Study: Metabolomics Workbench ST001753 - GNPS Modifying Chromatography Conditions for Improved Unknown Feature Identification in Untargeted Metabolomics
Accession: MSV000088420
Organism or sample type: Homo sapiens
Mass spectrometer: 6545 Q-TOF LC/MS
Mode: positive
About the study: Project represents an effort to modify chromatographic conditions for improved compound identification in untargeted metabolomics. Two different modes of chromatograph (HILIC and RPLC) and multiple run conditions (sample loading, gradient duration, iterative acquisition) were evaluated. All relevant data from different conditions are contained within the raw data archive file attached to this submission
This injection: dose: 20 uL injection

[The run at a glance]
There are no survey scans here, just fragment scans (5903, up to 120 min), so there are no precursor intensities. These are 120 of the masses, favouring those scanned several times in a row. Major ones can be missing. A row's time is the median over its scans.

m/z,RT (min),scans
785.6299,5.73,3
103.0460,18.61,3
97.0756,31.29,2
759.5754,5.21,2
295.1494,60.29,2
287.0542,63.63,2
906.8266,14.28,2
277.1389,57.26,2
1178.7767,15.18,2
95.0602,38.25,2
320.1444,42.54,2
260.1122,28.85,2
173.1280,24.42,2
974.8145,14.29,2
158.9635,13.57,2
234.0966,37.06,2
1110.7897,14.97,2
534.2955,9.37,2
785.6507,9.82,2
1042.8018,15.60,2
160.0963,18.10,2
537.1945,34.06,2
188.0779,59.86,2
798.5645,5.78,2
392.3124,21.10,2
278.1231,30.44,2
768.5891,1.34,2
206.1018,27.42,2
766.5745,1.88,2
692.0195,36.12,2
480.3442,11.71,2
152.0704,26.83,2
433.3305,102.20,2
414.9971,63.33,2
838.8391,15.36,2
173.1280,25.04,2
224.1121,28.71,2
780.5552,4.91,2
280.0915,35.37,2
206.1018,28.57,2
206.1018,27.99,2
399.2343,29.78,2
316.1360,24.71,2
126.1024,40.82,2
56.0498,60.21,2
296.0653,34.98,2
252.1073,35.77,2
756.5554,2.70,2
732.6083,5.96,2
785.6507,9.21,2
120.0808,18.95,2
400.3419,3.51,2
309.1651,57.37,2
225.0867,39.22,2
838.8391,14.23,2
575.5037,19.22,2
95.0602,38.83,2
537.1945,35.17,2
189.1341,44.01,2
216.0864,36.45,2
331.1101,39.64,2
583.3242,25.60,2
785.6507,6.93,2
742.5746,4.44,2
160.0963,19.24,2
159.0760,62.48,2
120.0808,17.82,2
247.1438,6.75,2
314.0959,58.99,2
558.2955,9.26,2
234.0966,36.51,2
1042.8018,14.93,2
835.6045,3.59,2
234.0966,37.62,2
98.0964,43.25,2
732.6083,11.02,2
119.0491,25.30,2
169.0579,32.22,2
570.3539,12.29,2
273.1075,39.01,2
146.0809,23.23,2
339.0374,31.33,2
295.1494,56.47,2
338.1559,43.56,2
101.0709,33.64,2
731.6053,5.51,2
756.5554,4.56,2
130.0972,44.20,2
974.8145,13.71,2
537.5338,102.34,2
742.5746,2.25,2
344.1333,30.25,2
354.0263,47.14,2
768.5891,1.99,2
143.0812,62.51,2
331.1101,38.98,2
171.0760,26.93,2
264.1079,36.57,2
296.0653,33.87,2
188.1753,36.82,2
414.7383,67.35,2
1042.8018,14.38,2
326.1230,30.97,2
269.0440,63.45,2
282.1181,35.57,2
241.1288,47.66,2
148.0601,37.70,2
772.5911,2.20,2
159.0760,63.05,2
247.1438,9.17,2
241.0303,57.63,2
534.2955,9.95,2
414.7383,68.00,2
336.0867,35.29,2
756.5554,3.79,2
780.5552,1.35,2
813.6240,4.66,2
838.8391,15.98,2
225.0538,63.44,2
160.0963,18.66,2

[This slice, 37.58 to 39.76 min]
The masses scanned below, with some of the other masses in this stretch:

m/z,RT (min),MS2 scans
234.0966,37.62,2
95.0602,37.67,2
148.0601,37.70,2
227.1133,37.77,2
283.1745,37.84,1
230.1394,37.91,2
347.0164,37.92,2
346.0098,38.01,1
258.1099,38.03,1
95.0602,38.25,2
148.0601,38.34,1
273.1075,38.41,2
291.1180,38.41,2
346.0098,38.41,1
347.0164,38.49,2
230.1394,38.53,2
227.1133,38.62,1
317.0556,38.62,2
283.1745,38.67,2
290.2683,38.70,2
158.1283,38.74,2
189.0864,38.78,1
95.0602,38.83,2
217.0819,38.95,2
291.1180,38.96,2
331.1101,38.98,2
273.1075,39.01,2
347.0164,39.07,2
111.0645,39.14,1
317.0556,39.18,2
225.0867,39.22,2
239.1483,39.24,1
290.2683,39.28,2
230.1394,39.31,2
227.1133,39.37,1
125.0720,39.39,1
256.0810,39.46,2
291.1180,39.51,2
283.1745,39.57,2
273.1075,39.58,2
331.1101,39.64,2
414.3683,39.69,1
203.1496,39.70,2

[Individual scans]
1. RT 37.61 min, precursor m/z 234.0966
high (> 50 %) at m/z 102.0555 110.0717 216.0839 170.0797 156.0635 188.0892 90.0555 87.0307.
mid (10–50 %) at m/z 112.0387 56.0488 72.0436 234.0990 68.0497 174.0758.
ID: Likely formula C9H15NO6 ([M+H]+, ion C9H16NO6+). Estimated probability 0.76.
Fragment ions:
  m/z 56.0488 C3H6N+ loss of C6H10O6
  m/z 68.0497 C4H6N+ loss of C5H10O6
  m/z 72.0436 C3H6NO+ loss of C6H10O5
  m/z 90.0555 C3H8NO2+ loss of C6H8O4
  m/z 102.0555 C4H8NO2+ loss of C5H8O4
  m/z 112.0387 C5H6NO2+ loss of C4H10O4
  m/z 174.0758 C7H12NO4+ loss of C2H4O2
  m/z 234.0990 precursor

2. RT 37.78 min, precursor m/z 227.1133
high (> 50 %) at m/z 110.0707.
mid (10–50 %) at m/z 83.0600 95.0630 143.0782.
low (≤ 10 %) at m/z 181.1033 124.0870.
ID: Likely formula C9H14N4O3 ([M+H]+, ion C9H15N4O3+). Estimated probability 0.93. Class: Carboxylic acids and derivatives. A better scan would help confirm this.
Fragment ions:
  m/z 83.0600 C4H7N2+ loss of C5H8N2O3
  m/z 110.0707 C5H8N3+ loss of C4H7NO3
  m/z 124.0870 C6H10N3+ loss of C3H5NO3

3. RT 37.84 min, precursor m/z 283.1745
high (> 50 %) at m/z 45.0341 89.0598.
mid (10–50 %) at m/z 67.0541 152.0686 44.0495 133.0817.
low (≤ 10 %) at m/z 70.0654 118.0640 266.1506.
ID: [M+H]+ of C12H26O7; best candidate, uncertain: Hexaethylene glycol, OCCOCCOCCOCCOCCOCCO. Estimated probability 0.67. Class: Organooxygen compounds.
Possible structures for C12H26O7 [M+H]+ (probability):
  Hexaethylene glycol, OCCOCCOCCOCCOCCOCCO, p=67%
  not listed, p=33%
Fragment ions:
  m/z 45.0341 C2H5O+
  m/z 67.0541 C5H7+
  m/z 89.0598 C4H9O2+ loss of C8H18O5

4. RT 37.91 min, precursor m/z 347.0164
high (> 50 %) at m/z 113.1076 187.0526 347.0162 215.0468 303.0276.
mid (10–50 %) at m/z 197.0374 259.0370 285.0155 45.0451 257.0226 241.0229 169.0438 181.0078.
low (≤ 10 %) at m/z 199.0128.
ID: Neutral losses: CO2 to 303.0276. Fragments with one fitting formula: 113.1076 C6H13N2+. No confident formula. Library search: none.

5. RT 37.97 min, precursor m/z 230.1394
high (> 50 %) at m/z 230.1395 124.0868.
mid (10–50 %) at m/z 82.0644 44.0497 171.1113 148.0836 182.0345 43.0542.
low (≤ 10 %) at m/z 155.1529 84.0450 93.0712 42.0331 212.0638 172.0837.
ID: Composition C12H16N5+; not identified further. Estimated probability 0.92. Class: Diazines. A better scan would help confirm this.
Fragment ions:
  m/z 42.0331 C2H4N+ loss of C10H12N4
  m/z 43.0542 C3H7+ loss of C9H9N5
  m/z 44.0497 C2H6N+ loss of C10H10N4
  m/z 82.0644 C5H8N+ loss of C7H8N4
  m/z 124.0868 C6H10N3+ loss of C6H6N2
  m/z 230.1395 precursor

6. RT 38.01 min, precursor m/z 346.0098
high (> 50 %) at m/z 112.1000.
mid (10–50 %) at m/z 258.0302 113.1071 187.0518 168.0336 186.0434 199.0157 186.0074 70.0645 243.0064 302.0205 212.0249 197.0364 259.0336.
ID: Neutral losses: CO2 to 302.0205. Fragments with one fitting formula: 113.1071 C6H13N2+, 70.0645 C4H8N+. Possible markers: 70.0645 (proline immonium). No confident formula. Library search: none.

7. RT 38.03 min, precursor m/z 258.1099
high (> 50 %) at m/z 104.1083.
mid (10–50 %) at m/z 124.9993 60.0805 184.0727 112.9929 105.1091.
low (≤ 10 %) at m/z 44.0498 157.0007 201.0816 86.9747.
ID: Best ion formula, uncertain: C8H21NO6P+. A better scan would help confirm this.

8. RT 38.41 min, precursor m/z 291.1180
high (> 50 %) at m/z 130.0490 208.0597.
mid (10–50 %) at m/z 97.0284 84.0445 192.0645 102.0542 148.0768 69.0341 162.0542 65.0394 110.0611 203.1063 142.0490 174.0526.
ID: Best ion formula, uncertain: C11H19N2O7+. Estimated probability 0.58. Class: Carboxylic acids and derivatives.
Fragment ions:
  m/z 65.0394 C5H5+
  m/z 69.0341 C4H5O+
  m/z 84.0445 C4H6NO+
  m/z 97.0284 C5H5O2+ loss of C6H14N2O5
  m/z 102.0542 C4H8NO2+ loss of C7H11NO5
  m/z 110.0611 C6H8NO+ loss of C5H11NO6
  m/z 130.0490 C5H8NO3+ loss of C6H11NO4
  m/z 142.0490 C6H8NO3+ loss of C5H11NO4
  m/z 148.0768 C9H10NO+
  m/z 162.0542 C9H8NO2+
  m/z 192.0645 C10H10NO3+
  m/z 208.0597 C10H10NO4+

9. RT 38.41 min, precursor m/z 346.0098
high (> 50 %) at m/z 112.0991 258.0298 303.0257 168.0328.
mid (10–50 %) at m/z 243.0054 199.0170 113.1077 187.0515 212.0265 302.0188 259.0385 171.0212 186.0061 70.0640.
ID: Neutral losses: CO2 to 302.0188. Fragments with one fitting formula: 113.1077 C6H13N2+, 70.0640 C4H8N+. Possible markers: 70.0640 (proline immonium). No confident formula. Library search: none.

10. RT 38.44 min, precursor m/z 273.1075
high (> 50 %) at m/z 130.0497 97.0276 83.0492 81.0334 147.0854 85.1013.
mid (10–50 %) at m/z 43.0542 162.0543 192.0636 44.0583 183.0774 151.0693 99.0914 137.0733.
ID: Likely formula C11H16N2O6 ([M+H]+, ion C11H17N2O6+). Estimated probability 0.75.
Fragment ions:
  m/z 43.0542 C3H7+
  m/z 81.0334 C5H5O+ loss of C6H12N2O5
  m/z 83.0492 C5H7O+ loss of C6H10N2O5
  m/z 85.1013 C6H13+ loss of C5H4N2O6
  m/z 97.0276 C5H5O2+ loss of C6H12N2O4
  m/z 99.0914 C5H11N2+ loss of C6H6O6
  m/z 130.0497 C5H8NO3+ loss of C6H9NO3
  m/z 162.0543 C9H8NO2+
  m/z 183.0774 C8H11N2O3+ loss of C3H6O3

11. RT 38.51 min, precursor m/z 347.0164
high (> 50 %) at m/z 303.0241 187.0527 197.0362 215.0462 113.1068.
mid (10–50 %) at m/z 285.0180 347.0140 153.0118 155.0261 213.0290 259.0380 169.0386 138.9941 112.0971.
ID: Fragments with one fitting formula: 113.1068 C6H13N2+. No confident formula. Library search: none.

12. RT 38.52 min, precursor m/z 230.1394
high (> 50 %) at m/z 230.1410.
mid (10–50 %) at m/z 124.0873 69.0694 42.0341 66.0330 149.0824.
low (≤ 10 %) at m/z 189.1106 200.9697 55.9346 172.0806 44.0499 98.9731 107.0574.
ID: Best ion formula, uncertain: C12H16N5+. A better scan would help confirm this. Estimated probability 0.78.
Fragment ions:
  m/z 42.0341 C2H4N+ loss of C10H12N4
  m/z 44.0499 C2H6N+ loss of C10H10N4
  m/z 66.0330 C4H4N+ loss of C8H12N4
  m/z 69.0694 C5H9+ loss of C7H7N5
  m/z 124.0873 C6H10N3+ loss of C6H6N2
  m/z 149.0824 C7H9N4+ loss of C5H7N
  m/z 230.1410 precursor

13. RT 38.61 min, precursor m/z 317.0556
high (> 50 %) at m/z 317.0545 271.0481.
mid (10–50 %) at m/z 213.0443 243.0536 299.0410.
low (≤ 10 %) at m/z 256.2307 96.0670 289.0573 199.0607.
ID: Tentative formulas, best first: C9H17O10S+ 0.16. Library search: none.

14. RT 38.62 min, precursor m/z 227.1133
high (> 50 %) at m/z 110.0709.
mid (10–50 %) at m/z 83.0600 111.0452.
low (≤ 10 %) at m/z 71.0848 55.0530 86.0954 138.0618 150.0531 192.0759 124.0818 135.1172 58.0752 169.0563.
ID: [M+H]+ of C9H14N4O3; a weak lead is Alanylhistidine, CC(N)C(=O)NC(Cc1cnc[nH]1)C(=O)O or something close to it. Estimated probability 0.50. Class: Carboxylic acids and derivatives.
Fragment ions:
  m/z 71.0848 C5H11+ loss of C4H4N4O3
  m/z 83.0600 C4H7N2+ loss of C5H8N2O3
  m/z 86.0954 C5H12N+ loss of C4H3N3O3
  m/z 110.0709 C5H8N3+ loss of C4H7NO3
  m/z 192.0759 C9H10N3O2+ loss of H2O + NH3

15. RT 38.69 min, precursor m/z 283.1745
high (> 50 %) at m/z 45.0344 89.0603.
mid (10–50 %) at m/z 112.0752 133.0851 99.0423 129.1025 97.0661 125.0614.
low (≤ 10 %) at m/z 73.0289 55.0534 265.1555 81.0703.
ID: Fragments with one fitting formula: 89.0603 C4H9O2+, 73.0289 C3H5O2+, 45.0344 C2H5O+. Possible markers: 89.0603 (polyethylene glycol unit). Tentative formulas, best first: C13H23N4O3+ 0.14. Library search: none.

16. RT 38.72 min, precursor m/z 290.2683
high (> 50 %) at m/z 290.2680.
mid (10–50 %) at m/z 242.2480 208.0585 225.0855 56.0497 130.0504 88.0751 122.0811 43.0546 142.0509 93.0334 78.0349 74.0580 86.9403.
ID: Best ion formula, uncertain: C16H36NO3+. A better scan would help confirm this.

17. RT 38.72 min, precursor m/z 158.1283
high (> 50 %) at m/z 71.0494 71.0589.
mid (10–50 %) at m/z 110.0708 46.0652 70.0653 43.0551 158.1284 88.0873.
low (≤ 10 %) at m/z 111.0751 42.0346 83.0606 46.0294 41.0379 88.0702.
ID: Likely formula C7H15N3O ([M+H]+, ion C7H16N3O+). Estimated probability 0.88.
Fragment ions:
  m/z 41.0379 C3H5+ loss of C4H11N3O
  m/z 42.0346 C2H4N+ loss of C5H12N2O
  m/z 43.0551 C3H7+ loss of C4H9N3O
  m/z 46.0294 CH4NO+ loss of C6H12N2
  m/z 46.0652 C2H8N+ loss of C5H8N2O
  m/z 70.0653 C4H8N+ loss of C3H8N2O
  m/z 71.0494 C4H7O+ loss of C3H9N3
  m/z 83.0606 C4H7N2+ loss of C3H9NO
  m/z 88.0873 C3H10N3+ loss of C4H6O
  m/z 110.0708 C5H8N3+
  m/z 158.1284 precursor

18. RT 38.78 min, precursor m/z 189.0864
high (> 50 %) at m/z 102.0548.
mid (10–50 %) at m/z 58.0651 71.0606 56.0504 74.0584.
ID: Likely formula C7H12N2O4 ([M+H]+, ion C7H13N2O4+). Estimated probability 0.80.
Fragment ions:
  m/z 56.0504 C3H6N+ loss of C4H7NO4
  m/z 58.0651 C3H8N+ loss of C4H5NO4
  m/z 71.0606 C3H7N2+ loss of C4H6O4
  m/z 102.0548 C4H8NO2+ loss of C3H5NO2

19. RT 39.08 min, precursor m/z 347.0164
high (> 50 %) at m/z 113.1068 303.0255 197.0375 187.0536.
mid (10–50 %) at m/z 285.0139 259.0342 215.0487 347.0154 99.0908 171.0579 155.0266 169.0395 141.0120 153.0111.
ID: Neutral losses: CO2 to 303.0255. Fragments with one fitting formula: 113.1068 C6H13N2+, 99.0908 C5H11N2+. No confident formula. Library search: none.

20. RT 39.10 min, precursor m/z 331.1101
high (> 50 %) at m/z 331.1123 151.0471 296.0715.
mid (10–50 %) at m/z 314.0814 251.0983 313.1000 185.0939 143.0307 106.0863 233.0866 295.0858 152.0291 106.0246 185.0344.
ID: Best ion formula, uncertain: C11H20N2NaO8+. A better scan would help confirm this.

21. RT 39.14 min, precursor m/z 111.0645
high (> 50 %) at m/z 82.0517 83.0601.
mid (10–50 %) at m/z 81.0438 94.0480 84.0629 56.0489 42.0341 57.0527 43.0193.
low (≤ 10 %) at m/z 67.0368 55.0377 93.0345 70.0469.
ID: Fragments with one fitting formula: 83.0601 C4H7N2+, 56.0489 C3H6N+, 42.0341 C2H4N+. No confident formula. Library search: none.

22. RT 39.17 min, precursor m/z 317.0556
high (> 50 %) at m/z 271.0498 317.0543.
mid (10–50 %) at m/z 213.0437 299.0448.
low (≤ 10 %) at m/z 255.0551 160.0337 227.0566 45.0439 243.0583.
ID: Neutral losses: H2O to 299.0448, CH2O2 to 271.0498. Tentative formulas, best first: C10H13N4O6S+ 0.18. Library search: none.

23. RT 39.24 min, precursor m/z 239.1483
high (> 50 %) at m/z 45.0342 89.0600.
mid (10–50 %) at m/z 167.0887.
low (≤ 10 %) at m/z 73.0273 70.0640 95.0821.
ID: Likely pentaethylene glycol, OCCOCCOCCOCCOCCO or a close isomer (C10H22O6, [M+H]+). Estimated probability 0.78. Class: Organooxygen compounds.
Possible structures for C10H22O6 [M+H]+ (probability):
  pentaethylene glycol, OCCOCCOCCOCCOCCO, p=37%
  not listed, p=63%
Fragment ions:
  m/z 45.0342 C2H5O+ loss of C8H18O5
  m/z 73.0273 C3H5O2+
  m/z 89.0600 C4H9O2+ loss of C6H14O4

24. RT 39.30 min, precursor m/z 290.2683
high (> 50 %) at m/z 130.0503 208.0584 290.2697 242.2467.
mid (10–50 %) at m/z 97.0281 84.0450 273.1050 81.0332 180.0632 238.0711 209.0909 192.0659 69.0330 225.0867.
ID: Best ion formula, uncertain: C16H36NO3+.

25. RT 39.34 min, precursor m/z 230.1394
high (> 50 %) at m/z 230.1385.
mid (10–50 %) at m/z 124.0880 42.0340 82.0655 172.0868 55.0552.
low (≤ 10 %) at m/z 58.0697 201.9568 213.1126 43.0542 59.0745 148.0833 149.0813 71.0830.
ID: Composition C12H16N5+; not identified further. Estimated probability 0.92. Class: Diazines. A better scan would help confirm this.
Fragment ions:
  m/z 42.0340 C2H4N+ loss of C10H12N4
  m/z 43.0542 C3H7+ loss of C9H9N5
  m/z 55.0552 C4H7+ loss of C8H9N5
  m/z 82.0655 C5H8N+ loss of C7H8N4
  m/z 124.0880 C6H10N3+ loss of C6H6N2
  m/z 149.0813 C7H9N4+ loss of C5H7N
  m/z 172.0868 C10H10N3+ loss of C2H6N2
  m/z 213.1126 C12H13N4+ loss of NH3
  m/z 230.1385 precursor

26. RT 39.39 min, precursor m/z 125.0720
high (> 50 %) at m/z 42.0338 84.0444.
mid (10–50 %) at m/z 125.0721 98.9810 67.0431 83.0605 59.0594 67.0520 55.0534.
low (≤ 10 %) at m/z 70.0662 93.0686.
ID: Neutral losses: C2H2O to 83.0605. Fragments with one fitting formula: 84.0444 C4H6NO+, 83.0605 C4H7N2+, 70.0662 C4H8N+, 59.0594 C2H7N2+, 55.0534 C4H7+, 42.0338 C2H4N+. Possible markers: 84.0444 (glutamate or glutamine fragment). No confident formula. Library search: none.

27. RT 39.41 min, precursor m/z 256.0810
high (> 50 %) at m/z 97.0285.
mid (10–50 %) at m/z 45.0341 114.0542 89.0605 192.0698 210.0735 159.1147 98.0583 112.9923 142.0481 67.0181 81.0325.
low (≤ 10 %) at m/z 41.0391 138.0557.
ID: Best ion formula, uncertain: C11H14NO6+. Estimated probability 0.85.
Possible structures for C11H13NO6 [M+H]+ (probability):
  O=C(O)C1COCC1N1C(=O)C2CCC(O2)C1=O, p=14%
  CC1(C)OC2OC3CN4C(=O)C(=O)C4OC3C2O1, p=5%
  O=C1C2CCC(O2)C(=O)N1C1(C(=O)O)CCOC1, p=4%
  not listed, p=77%
Fragment ions:
  m/z 41.0391 C3H5+
  m/z 45.0341 C2H5O+
  m/z 67.0181 C4H3O+ loss of C7H11NO5
  m/z 81.0325 C5H5O+ loss of C6H9NO5
  m/z 89.0605 C4H9O2+ loss of C7H5NO4
  m/z 97.0285 C5H5O2+ loss of C6H9NO4
  m/z 114.0542 C5H8NO2+ loss of C6H6O4
  m/z 138.0557 C7H8NO2+ loss of C4H6O4

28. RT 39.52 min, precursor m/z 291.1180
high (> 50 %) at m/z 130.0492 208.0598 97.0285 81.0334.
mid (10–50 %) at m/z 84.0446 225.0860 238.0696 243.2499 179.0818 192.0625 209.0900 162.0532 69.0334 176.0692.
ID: Likely formula C11H18N2O7 ([M+H]+, ion C11H19N2O7+). Estimated probability 0.73. Class: Carboxylic acids and derivatives.
Possible structures (probability):
  Chrysopine, NC(=O)CCC1NCC2(OCC(O)C(O)C2O)OC1=O as [M+H]+, p=25%
  NC(=O)CCC(NCC(=O)C(O)C(O)C(O)CO)C(=O)O as [M+H-H2O]+, p=21%
  not listed, p=54%
Fragment ions:
  m/z 69.0334 C4H5O+
  m/z 81.0334 C5H5O+
  m/z 84.0446 C4H6NO+
  m/z 97.0285 C5H5O2+ loss of C6H14N2O5
  m/z 130.0492 C5H8NO3+ loss of C6H11NO4
  m/z 179.0818 C9H11N2O2+
  m/z 208.0598 C10H10NO4+
  m/z 225.0860 C10H13N2O4+
  m/z 238.0696 C11H12NO5+ loss of 2 H2O + NH3

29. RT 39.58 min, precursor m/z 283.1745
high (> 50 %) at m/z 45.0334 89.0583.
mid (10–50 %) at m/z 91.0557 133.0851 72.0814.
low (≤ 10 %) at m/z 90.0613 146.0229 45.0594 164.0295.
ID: Composition C12H27O7+; not identified further. A better scan would help confirm this.

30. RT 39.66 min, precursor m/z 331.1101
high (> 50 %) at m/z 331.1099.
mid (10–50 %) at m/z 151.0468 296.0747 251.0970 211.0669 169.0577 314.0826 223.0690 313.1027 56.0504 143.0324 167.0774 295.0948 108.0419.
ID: Likely formula C11H20N2O8 ([M+Na]+, ion C11H20N2NaO8+). Estimated probability 0.99. Class: Carboxylic acids and derivatives.
Possible structures for C11H20N2O8 [M+Na]+ (probability):
  NC(=O)CCC(NC(C=O)C(O)C(O)C(O)CO)C(=O)O (in silico), p=13%
  NC(=O)CCC(NC1C(O)OC(CO)C(O)C1O)C(=O)O (in silico), p=4%
  NC(=O)CCC(NC1OC(CO)C(O)C(O)C1O)C(=O)O, p=3%
  not listed, p=80%
Fragment ions:
  m/z 56.0504 C3H6N+
  m/z 108.0419 C4H7NNaO+
  m/z 143.0324 C4H8NaO4+ loss of C7H12N2O4
  m/z 151.0468 C5H8N2NaO2+ loss of C6H12O6
  m/z 169.0577 C5H10N2NaO3+ loss of C6H10O5
  m/z 223.0690 C8H12N2NaO4+ loss of C3H8O4
  m/z 313.1027 C11H18N2NaO7+ loss of H2O
  m/z 314.0826 C11H17NNaO8+ loss of NH3
  m/z 331.1099 precursor

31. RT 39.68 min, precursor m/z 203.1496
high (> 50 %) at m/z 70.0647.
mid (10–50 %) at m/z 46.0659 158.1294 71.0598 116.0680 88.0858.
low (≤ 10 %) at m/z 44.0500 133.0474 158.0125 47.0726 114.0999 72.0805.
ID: Likely formula C8H18N4O2 ([M+H]+, ion C8H19N4O2+). Estimated probability 0.99. Class: Carboxylic acids and derivatives.
Fragment ions:
  m/z 44.0500 C2H6N+ loss of C6H13N3O2
  m/z 46.0659 C2H8N+ loss of C6H11N3O2
  m/z 70.0647 C4H8N+ loss of C4H11N3O2
  m/z 71.0598 C3H7N2+ loss of C5H12N2O2
  m/z 88.0858 C3H10N3+ loss of C5H9NO2
  m/z 158.1294 C7H16N3O+ loss of CH3NO

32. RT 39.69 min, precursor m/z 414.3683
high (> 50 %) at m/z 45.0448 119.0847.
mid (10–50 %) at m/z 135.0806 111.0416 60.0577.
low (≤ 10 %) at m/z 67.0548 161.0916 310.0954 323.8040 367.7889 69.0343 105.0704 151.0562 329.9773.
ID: Tentative formulas, best first: C23H48N3O3+ 0.60. If right, neutral C23H47N3O3, [M+H]+. Under C23H48N3O3+: assigned ions: 161.0916 C6H13N2O3+, 135.0806 C9H11O+, 119.0847 C9H11+, 105.0704 C8H9+, 69.0343 C4H5O+, 67.0548 C5H7+. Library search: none.

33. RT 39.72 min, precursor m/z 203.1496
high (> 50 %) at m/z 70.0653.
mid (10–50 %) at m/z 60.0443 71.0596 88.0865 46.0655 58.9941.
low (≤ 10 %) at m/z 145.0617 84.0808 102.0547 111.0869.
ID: Likely formula C8H18N4O2 ([M+H]+, ion C8H19N4O2+). Estimated probability 0.93. Class: Carboxylic acids and derivatives.
Possible structures for C8H18N4O2 [M+H]+ (probability):
  CN(C)NC=NC(CCCN)C(=O)O, p=7%
  N,N-dimethylarginine, [H]N=C(NCCCC(N)C(=O)O)N(C)C, p=5%
  not listed, p=88%
Fragment ions:
  m/z 46.0655 C2H8N+ loss of C6H11N3O2
  m/z 60.0443 C2H6NO+ loss of C6H13N3O
  m/z 70.0653 C4H8N+ loss of C4H11N3O2
  m/z 71.0596 C3H7N2+ loss of C5H12N2O2
  m/z 84.0808 C5H10N+ loss of C3H9N3O2
  m/z 88.0865 C3H10N3+ loss of C5H9NO2
  m/z 102.0547 C4H8NO2+ loss of C4H11N3

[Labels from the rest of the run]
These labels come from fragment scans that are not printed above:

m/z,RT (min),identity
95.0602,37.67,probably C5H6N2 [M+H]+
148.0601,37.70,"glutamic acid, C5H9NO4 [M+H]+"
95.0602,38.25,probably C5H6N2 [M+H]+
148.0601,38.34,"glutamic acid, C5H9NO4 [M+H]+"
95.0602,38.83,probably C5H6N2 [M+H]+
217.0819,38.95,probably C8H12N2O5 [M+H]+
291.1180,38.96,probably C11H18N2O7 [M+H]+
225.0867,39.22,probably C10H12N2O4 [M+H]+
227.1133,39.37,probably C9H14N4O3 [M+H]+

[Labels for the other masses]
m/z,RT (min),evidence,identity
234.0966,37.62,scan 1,probably C9H15NO6 [M+H]+
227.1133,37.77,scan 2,probably C9H14N4O3 [M+H]+
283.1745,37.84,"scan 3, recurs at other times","tentatively Hexaethylene glycol, C12H26O7 [M+H]+, usually a lab contaminant (perhaps background, or a peak's tail)"
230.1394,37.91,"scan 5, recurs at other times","probably C12H16N5+ (perhaps background, or a peak's tail)"
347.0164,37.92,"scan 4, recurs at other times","unlabelled (perhaps background, or a peak's tail)"
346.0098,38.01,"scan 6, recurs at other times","unlabelled (perhaps background, or a peak's tail)"
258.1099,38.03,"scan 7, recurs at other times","tentatively C8H21NO6P+ (perhaps background, or a peak's tail)"
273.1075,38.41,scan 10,probably C11H16N2O6 [M+H]+
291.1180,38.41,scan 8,tentatively C11H19N2O7+
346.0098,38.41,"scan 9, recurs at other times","unlabelled (perhaps background, or a peak's tail)"
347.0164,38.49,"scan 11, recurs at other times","unlabelled (perhaps background, or a peak's tail)"
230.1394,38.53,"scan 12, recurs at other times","tentatively C12H16N5+ (perhaps background, or a peak's tail)"
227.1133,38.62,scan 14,"tentatively Alanylhistidine or an isomer, C9H14N4O3 [M+H]+"
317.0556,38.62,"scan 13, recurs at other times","unlabelled (perhaps background, or a peak's tail)"
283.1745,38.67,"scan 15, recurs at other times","unlabelled (perhaps background, or a peak's tail)"
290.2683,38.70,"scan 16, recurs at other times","tentatively C16H36NO3+ (perhaps background, or a peak's tail)"
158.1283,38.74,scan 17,probably C7H15N3O [M+H]+
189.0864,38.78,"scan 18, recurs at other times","probably C7H12N2O4 [M+H]+ (perhaps background, or a peak's tail)"
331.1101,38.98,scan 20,tentatively C11H20N2NaO8+
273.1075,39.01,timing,probably [M+H-H2O]+ of the molecule that gives 291.1180 (C11H18N2O7)
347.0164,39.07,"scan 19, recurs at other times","unlabelled (perhaps background, or a peak's tail)"
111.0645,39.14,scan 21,unlabelled
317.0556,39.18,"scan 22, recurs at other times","unlabelled (perhaps background, or a peak's tail)"
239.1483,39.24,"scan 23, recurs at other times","likely pentaethylene glycol or an isomer, C10H22O6 [M+H]+, usually a lab contaminant (perhaps background, or a peak's tail)"
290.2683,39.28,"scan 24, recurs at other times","tentatively C16H36NO3+ (perhaps background, or a peak's tail)"
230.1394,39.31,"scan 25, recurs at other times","probably C12H16N5+ (perhaps background, or a peak's tail)"
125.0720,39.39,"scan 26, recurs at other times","unlabelled (perhaps background, or a peak's tail)"
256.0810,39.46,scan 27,tentatively C11H14NO6+
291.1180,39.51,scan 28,probably C11H18N2O7 [M+H]+
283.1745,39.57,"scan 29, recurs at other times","probably C12H27O7+ (perhaps background, or a peak's tail)"
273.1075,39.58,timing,probably [M+H-H2O]+ of the molecule that gives 291.1180 (C11H18N2O7)
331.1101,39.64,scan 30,probably C11H20N2O8 [M+Na]+
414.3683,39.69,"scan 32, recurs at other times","unlabelled (perhaps background, or a peak's tail)"
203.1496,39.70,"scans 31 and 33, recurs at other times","probably C8H18N4O2 [M+H]+ (perhaps background, or a peak's tail)"

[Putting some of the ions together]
- At 38.96 min, 2 masses probably come from one molecule, C11H18N2O7: 291.1180 [M+H]+ and 273.1075 [M+H-H2O]+.
- At 39.51 min, 2 masses probably come from one molecule, C11H18N2O7: 291.1180 [M+H]+ and 273.1075 [M+H-H2O]+.